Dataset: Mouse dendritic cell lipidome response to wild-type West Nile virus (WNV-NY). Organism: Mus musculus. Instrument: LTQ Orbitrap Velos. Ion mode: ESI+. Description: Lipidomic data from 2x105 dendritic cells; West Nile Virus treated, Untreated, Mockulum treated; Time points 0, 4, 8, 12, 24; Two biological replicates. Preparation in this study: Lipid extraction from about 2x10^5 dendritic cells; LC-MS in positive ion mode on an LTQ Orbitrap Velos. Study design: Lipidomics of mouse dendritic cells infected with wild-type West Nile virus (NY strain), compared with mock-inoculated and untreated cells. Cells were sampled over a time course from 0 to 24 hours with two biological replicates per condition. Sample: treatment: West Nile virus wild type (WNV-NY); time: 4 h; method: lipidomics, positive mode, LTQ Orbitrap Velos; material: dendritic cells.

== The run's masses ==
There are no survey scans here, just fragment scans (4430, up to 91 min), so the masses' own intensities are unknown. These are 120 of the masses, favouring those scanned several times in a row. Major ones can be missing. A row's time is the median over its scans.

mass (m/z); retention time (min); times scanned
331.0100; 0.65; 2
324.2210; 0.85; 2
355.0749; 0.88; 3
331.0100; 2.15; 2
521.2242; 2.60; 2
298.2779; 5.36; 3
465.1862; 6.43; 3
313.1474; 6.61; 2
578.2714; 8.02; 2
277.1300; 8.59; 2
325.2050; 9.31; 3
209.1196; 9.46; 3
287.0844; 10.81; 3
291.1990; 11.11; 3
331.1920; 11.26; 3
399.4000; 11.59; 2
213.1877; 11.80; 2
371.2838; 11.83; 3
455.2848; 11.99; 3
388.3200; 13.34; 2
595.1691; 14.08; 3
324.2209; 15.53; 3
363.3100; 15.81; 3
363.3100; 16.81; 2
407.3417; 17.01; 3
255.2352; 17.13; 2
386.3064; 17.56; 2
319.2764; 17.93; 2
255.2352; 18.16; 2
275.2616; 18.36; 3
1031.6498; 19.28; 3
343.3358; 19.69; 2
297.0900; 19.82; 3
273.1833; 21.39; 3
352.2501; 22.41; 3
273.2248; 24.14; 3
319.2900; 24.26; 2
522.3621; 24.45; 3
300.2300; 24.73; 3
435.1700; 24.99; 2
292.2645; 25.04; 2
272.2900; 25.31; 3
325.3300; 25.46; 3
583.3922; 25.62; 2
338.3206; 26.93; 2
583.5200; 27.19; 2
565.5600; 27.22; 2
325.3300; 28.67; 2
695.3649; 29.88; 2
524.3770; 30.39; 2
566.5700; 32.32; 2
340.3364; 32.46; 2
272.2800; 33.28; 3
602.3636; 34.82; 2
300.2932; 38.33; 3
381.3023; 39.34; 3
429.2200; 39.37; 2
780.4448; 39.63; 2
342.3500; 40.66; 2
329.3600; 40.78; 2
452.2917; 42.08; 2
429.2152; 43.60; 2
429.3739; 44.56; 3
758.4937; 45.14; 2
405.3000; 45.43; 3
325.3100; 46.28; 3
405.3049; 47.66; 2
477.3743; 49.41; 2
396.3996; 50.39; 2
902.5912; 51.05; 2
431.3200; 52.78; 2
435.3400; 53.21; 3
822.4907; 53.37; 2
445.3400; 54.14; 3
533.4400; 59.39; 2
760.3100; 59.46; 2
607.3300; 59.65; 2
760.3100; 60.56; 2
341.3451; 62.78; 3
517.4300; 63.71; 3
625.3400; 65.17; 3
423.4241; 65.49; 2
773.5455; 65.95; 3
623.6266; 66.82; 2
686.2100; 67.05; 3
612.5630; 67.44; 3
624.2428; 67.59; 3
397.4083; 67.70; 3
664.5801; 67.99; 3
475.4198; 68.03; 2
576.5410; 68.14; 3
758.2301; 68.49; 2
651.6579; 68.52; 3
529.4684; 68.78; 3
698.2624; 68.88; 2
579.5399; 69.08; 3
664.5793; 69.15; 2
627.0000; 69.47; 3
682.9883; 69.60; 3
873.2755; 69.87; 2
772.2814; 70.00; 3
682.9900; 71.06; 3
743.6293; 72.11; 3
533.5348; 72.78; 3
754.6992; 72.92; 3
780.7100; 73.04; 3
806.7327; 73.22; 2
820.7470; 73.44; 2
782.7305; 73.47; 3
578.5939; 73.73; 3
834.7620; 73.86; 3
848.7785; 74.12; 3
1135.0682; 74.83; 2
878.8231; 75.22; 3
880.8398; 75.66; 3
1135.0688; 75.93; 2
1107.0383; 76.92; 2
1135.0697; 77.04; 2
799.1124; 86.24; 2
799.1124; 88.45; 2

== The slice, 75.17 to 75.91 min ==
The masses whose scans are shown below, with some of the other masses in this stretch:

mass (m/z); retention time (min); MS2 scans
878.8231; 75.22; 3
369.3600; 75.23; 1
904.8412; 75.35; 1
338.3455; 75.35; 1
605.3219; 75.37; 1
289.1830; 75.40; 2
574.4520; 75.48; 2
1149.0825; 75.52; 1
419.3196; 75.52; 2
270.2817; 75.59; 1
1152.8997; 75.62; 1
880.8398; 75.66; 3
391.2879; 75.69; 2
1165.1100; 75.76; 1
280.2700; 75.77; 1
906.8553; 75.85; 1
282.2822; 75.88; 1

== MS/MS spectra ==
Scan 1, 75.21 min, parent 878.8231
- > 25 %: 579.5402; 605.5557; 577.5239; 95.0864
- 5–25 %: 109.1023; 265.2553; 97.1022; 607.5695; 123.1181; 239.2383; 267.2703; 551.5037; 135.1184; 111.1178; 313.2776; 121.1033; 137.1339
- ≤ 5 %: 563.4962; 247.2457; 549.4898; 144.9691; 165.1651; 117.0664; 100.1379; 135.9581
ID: triacylglycerol; TG 52:1; C55H104O6; [M+NH4]+. Sum composition; the individual chains are not resolved.
Peaks: m/z 95.0864 C7H11+; m/z 97.1022 C7H13+; m/z 109.1023 C8H13+; m/z 111.1178 C8H15+; m/z 121.1033 C9H13+; m/z 123.1181 C9H15+; m/z 135.1184 C10H15+; m/z 137.1339 C10H17+; m/z 239.2383 C16H31O+; m/z 247.2457 C18H31+; m/z 265.2553 C18H33O+; m/z 267.2703 C18H35O+; m/z 313.2776 C19H37O3+; m/z 577.5239 C37H69O4+; m/z 579.5402 C37H71O4+; m/z 605.5557 C39H73O4+; m/z 607.5695 C39H75O4+

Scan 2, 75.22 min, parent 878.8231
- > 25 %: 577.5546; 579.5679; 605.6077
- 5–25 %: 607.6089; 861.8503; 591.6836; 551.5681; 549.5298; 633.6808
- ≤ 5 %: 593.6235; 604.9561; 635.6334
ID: Ion formula probably C55H108NO6+.

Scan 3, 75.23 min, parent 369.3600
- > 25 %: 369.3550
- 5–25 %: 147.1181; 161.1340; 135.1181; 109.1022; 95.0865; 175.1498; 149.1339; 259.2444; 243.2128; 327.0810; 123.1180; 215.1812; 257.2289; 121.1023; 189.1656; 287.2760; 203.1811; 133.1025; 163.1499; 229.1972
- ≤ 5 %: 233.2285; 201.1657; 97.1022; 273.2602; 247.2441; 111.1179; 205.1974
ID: Fragments with one fitting formula: 163.1499 C12H19+, 161.1340 C12H17+, 149.1339 C11H17+, 147.1181 C11H15+, 135.1181 C10H15+, 133.1025 C10H13+, 123.1180 C9H15+, 121.1023 C9H13+, 111.1179 C8H15+, 109.1022 C8H13+, 97.1022 C7H13+, 95.0865 C7H11+. No confident formula. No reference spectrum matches.

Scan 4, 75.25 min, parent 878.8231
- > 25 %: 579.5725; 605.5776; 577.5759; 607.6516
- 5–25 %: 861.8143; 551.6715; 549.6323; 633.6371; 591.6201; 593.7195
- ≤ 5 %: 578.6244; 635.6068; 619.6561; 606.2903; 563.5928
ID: Ion formula probably C55H108NO6+.

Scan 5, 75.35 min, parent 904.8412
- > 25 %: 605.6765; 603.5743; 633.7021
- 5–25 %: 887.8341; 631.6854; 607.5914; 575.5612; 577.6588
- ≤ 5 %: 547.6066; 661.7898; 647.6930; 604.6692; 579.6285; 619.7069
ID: Ion formula probably C57H110NO6+.

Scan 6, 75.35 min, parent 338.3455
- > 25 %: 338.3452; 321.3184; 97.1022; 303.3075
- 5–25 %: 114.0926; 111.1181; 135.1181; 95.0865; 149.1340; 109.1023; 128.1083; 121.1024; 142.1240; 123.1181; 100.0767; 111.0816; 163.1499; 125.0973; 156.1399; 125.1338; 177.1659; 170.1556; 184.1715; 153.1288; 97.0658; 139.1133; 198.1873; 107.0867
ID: Ion C22H44NO+, likely [M+H]+ of C22H43NO; structure open. Likely class: Fatty Acyls.
Peaks: m/z 95.0865 C7H11+; m/z 97.0658 C6H9O+; m/z 97.1022 C7H13+; m/z 100.0767 C5H10NO+; m/z 107.0867 C8H11+; m/z 109.1023 C8H13+; m/z 111.0816 C7H11O+; m/z 111.1181 C8H15+; m/z 114.0926 C6H12NO+; m/z 121.1024 C9H13+; m/z 123.1181 C9H15+; m/z 125.0973 C8H13O+; m/z 125.1338 C9H17+; m/z 128.1083 C7H14NO+; m/z 135.1181 C10H15+; m/z 139.1133 C9H15O+; m/z 142.1240 C8H16NO+; m/z 149.1340 C11H17+; m/z 153.1288 C10H17O+; m/z 156.1399 C9H18NO+; m/z 163.1499 C12H19+; m/z 170.1556 C10H20NO+; m/z 177.1659 C13H21+; m/z 184.1715 C11H22NO+; m/z 198.1873 C12H24NO+; m/z 303.3075 C22H39+ (loss of H2O + NH3); m/z 321.3184 C22H41O+ (loss of NH3); m/z 338.3452 C22H44NO+ precursor

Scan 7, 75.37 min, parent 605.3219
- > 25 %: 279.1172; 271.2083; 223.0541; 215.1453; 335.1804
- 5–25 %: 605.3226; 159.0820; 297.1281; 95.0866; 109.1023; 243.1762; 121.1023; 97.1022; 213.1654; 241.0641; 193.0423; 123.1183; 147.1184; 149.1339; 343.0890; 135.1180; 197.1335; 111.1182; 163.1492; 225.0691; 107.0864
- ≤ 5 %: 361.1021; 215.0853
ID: [M+H]+ of C33H50O6P2; probably Bis (2,4-di-tert-butylphenyl) pentaerythritol diphosphite, CC(C)(C)c1ccc(OP2OCC3(CO2)COP(Oc2ccc(C(C)(C)C)cc2C(C)(C)C)OC3)c(C(C)(C)C)c1 or a near isomer. Likely class: Benzene and substituted derivatives.
Candidates for C33H50O6P2 [M+H]+, with the chance of each: Bis (2,4-di-tert-butylphenyl) pentaerythritol diphosphite, CC(C)(C)c1ccc(OP2OCC3(CO2)COP(Oc2ccc(C(C)(C)C)cc2C(C)(C)C)OC3)c(C(C)(C)C)c1 (0.37); something else (0.63)
Peaks: m/z 95.0866 C7H11+; m/z 97.1022 C7H13+; m/z 107.0864 C8H11+; m/z 109.1023 C8H13+; m/z 111.1182 C8H15+; m/z 121.1023 C9H13+; m/z 123.1183 C9H15+; m/z 135.1180 C10H15+; m/z 147.1184 C11H15+; m/z 149.1339 C11H17+; m/z 159.0820 C11H11O+; m/z 163.1492 C12H19+; m/z 197.1335 C15H17+; m/z 213.1654 C16H21+; m/z 215.0853 C10H16O3P+; m/z 215.1453 C15H19O+; m/z 223.0541 C11H12O3P+; m/z 225.0691 C11H14O3P+; m/z 243.1762 C17H23O+; m/z 271.2083 C19H27O+; m/z 279.1172 C15H20O3P+; m/z 335.1804 C19H28O3P+; m/z 343.0890 C15H21O5P2+; m/z 605.3226 C33H51O6P2+ precursor

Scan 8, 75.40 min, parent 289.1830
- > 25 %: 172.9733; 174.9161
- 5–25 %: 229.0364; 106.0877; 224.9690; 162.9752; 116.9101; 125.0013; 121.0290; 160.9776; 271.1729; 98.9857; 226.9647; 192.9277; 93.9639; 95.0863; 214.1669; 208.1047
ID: Fragments with one fitting formula: 95.0863 C7H11+. No confident formula. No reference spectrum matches.

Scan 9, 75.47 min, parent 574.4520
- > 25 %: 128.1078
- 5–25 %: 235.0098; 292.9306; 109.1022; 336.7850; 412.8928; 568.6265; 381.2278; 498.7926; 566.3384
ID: Fragments with one fitting formula: 109.1022 C8H13+. Tentative formulas, best first: C35H60NO5+, score 0.09. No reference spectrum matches.

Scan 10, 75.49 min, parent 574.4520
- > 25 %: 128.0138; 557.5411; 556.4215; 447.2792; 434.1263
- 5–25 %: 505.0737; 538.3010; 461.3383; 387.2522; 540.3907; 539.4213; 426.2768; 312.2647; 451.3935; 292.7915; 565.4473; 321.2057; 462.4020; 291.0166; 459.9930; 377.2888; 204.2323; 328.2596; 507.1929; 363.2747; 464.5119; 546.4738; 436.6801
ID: Ion formula probably C35H60NO5+.

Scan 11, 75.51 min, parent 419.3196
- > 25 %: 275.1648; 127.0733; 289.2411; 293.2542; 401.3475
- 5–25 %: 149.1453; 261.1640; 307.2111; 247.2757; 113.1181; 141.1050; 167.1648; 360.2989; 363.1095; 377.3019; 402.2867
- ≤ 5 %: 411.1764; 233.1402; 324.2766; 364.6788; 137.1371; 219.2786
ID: Ion formula probably C26H43O4+. Some main peaks are unassigned, so the spectrum may be mixed.

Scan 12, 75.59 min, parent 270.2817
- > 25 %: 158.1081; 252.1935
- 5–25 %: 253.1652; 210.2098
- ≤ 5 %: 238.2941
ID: Ion formula probably C17H36NO+. This scan alone may not settle the call. Some main peaks are unassigned, so the spectrum may be mixed.

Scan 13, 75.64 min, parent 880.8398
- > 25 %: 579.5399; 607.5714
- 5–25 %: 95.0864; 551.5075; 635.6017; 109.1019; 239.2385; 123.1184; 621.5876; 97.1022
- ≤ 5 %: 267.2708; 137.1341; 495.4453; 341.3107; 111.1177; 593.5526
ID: triacylglycerol; TG 52:0; C55H106O6; [M+NH4]+. Only the total of carbons and double bonds is known.
Peaks: m/z 95.0864 C7H11+; m/z 97.1022 C7H13+; m/z 109.1019 C8H13+; m/z 123.1184 C9H15+; m/z 137.1341 C10H17+; m/z 239.2385 C16H31O+; m/z 267.2708 C18H35O+; m/z 551.5075 C35H67O4+; m/z 579.5399 C37H71O4+; m/z 607.5714 C39H75O4+; m/z 621.5876 C40H77O4+; m/z 635.6017 C41H79O4+

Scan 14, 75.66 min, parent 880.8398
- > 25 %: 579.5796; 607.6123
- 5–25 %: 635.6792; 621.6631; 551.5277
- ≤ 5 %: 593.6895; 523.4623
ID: Ion C55H110NO6+, likely [M+NH4]+ of C55H106O6; structure open. Likely class: Glycerolipids. This scan alone may not settle the call.
Peaks: m/z 579.5796 C38H75O3+; m/z 621.6631 C42H85O2+; m/z 635.6792 C43H87O2+

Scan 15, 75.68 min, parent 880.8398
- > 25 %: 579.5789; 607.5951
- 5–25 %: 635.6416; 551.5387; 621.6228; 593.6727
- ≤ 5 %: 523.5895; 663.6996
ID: Ion formula probably C55H110NO6+.
Peaks: m/z 579.5789 C38H75O3+; m/z 621.6228 C41H81O3+; m/z 635.6416 C42H83O3+

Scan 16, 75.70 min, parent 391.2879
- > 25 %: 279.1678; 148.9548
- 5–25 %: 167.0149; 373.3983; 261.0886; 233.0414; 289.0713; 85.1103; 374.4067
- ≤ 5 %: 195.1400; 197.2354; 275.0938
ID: Ion formula probably C24H39O4+. Some main peaks are unassigned, so the spectrum may be mixed.

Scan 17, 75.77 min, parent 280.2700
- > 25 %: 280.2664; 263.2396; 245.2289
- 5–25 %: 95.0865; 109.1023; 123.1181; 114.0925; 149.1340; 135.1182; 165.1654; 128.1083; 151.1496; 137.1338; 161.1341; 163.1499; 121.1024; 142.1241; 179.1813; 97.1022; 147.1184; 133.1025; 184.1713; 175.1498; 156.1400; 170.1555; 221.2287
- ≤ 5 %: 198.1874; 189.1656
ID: No confident formula. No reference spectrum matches.

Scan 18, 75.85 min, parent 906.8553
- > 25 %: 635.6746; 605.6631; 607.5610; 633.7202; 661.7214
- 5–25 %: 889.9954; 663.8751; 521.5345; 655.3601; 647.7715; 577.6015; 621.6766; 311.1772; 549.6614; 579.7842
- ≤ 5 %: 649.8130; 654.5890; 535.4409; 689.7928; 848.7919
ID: Ion formula probably C57H112NO6+.
Peaks: m/z 521.5345 C35H69O2+; m/z 605.6631 C42H85O+; m/z 635.6746 C43H87O2+

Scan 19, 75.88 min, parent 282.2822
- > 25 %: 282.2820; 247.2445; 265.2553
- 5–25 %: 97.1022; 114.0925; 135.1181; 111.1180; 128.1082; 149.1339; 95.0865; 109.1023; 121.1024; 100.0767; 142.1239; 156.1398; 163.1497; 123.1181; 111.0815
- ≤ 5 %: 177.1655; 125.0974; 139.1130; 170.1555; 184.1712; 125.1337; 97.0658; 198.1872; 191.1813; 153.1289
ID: Tentatively the lipid FA 18:1 amide (C18H35NO, [M+H]+).
Peaks: m/z 95.0865 C7H11+; m/z 97.0658 C6H9O+; m/z 97.1022 C7H13+; m/z 100.0767 C5H10NO+; m/z 109.1023 C8H13+; m/z 111.0815 C7H11O+; m/z 111.1180 C8H15+; m/z 114.0925 C6H12NO+; m/z 121.1024 C9H13+; m/z 123.1181 C9H15+; m/z 125.0974 C8H13O+; m/z 125.1337 C9H17+; m/z 128.1082 C7H14NO+; m/z 135.1181 C10H15+; m/z 139.1130 C9H15O+; m/z 142.1239 C8H16NO+; m/z 149.1339 C11H17+; m/z 153.1289 C10H17O+; m/z 156.1398 C9H18NO+; m/z 170.1555 C10H20NO+; m/z 184.1712 C11H22NO+ (loss of C7H14); m/z 198.1872 C12H24NO+ (loss of C6H12); m/z 247.2445 C18H31+ (loss of H2O + NH3); m/z 265.2553 C18H33O+ (loss of NH3); m/z 282.2820 C18H36NO+ precursor

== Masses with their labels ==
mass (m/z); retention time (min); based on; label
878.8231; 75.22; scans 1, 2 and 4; TG 52:1, C55H104O6 [M+NH4]+
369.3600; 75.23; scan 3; no label
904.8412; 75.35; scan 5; tentatively C57H110NO6+
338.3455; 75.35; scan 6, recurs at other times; probably C22H43NO [M+H]+ (perhaps background, or a peak's tail)
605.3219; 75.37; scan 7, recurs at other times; likely Bis (2,4-di-tert-butylphenyl) pentaerythritol diphosphite or an isomer, C33H50O6P2 [M+H]+, usually a lab contaminant (perhaps background, or a peak's tail)
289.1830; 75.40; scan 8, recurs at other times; no label (perhaps background, or a peak's tail)
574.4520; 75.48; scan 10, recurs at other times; tentatively C35H60NO5+ (perhaps background, or a peak's tail)
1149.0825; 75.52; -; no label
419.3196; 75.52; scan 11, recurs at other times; tentatively C26H43O4+ (the spectrum may be mixed) (perhaps background, or a peak's tail)
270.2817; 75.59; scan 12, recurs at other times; tentatively C17H36NO+ (the spectrum may be mixed) (perhaps background, or a peak's tail)
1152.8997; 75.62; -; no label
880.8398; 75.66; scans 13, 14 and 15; TG 52:0, C55H106O6 [M+NH4]+
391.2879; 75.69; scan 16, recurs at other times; tentatively C24H39O4+ (the spectrum may be mixed) (perhaps background, or a peak's tail)
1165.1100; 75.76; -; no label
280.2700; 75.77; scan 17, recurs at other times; no label (perhaps background, or a peak's tail)
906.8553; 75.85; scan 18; tentatively C57H112NO6+
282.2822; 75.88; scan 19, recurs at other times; tentatively FA 18:1 amide, C18H35NO [M+H]+, usually a lab contaminant (perhaps background, or a peak's tail)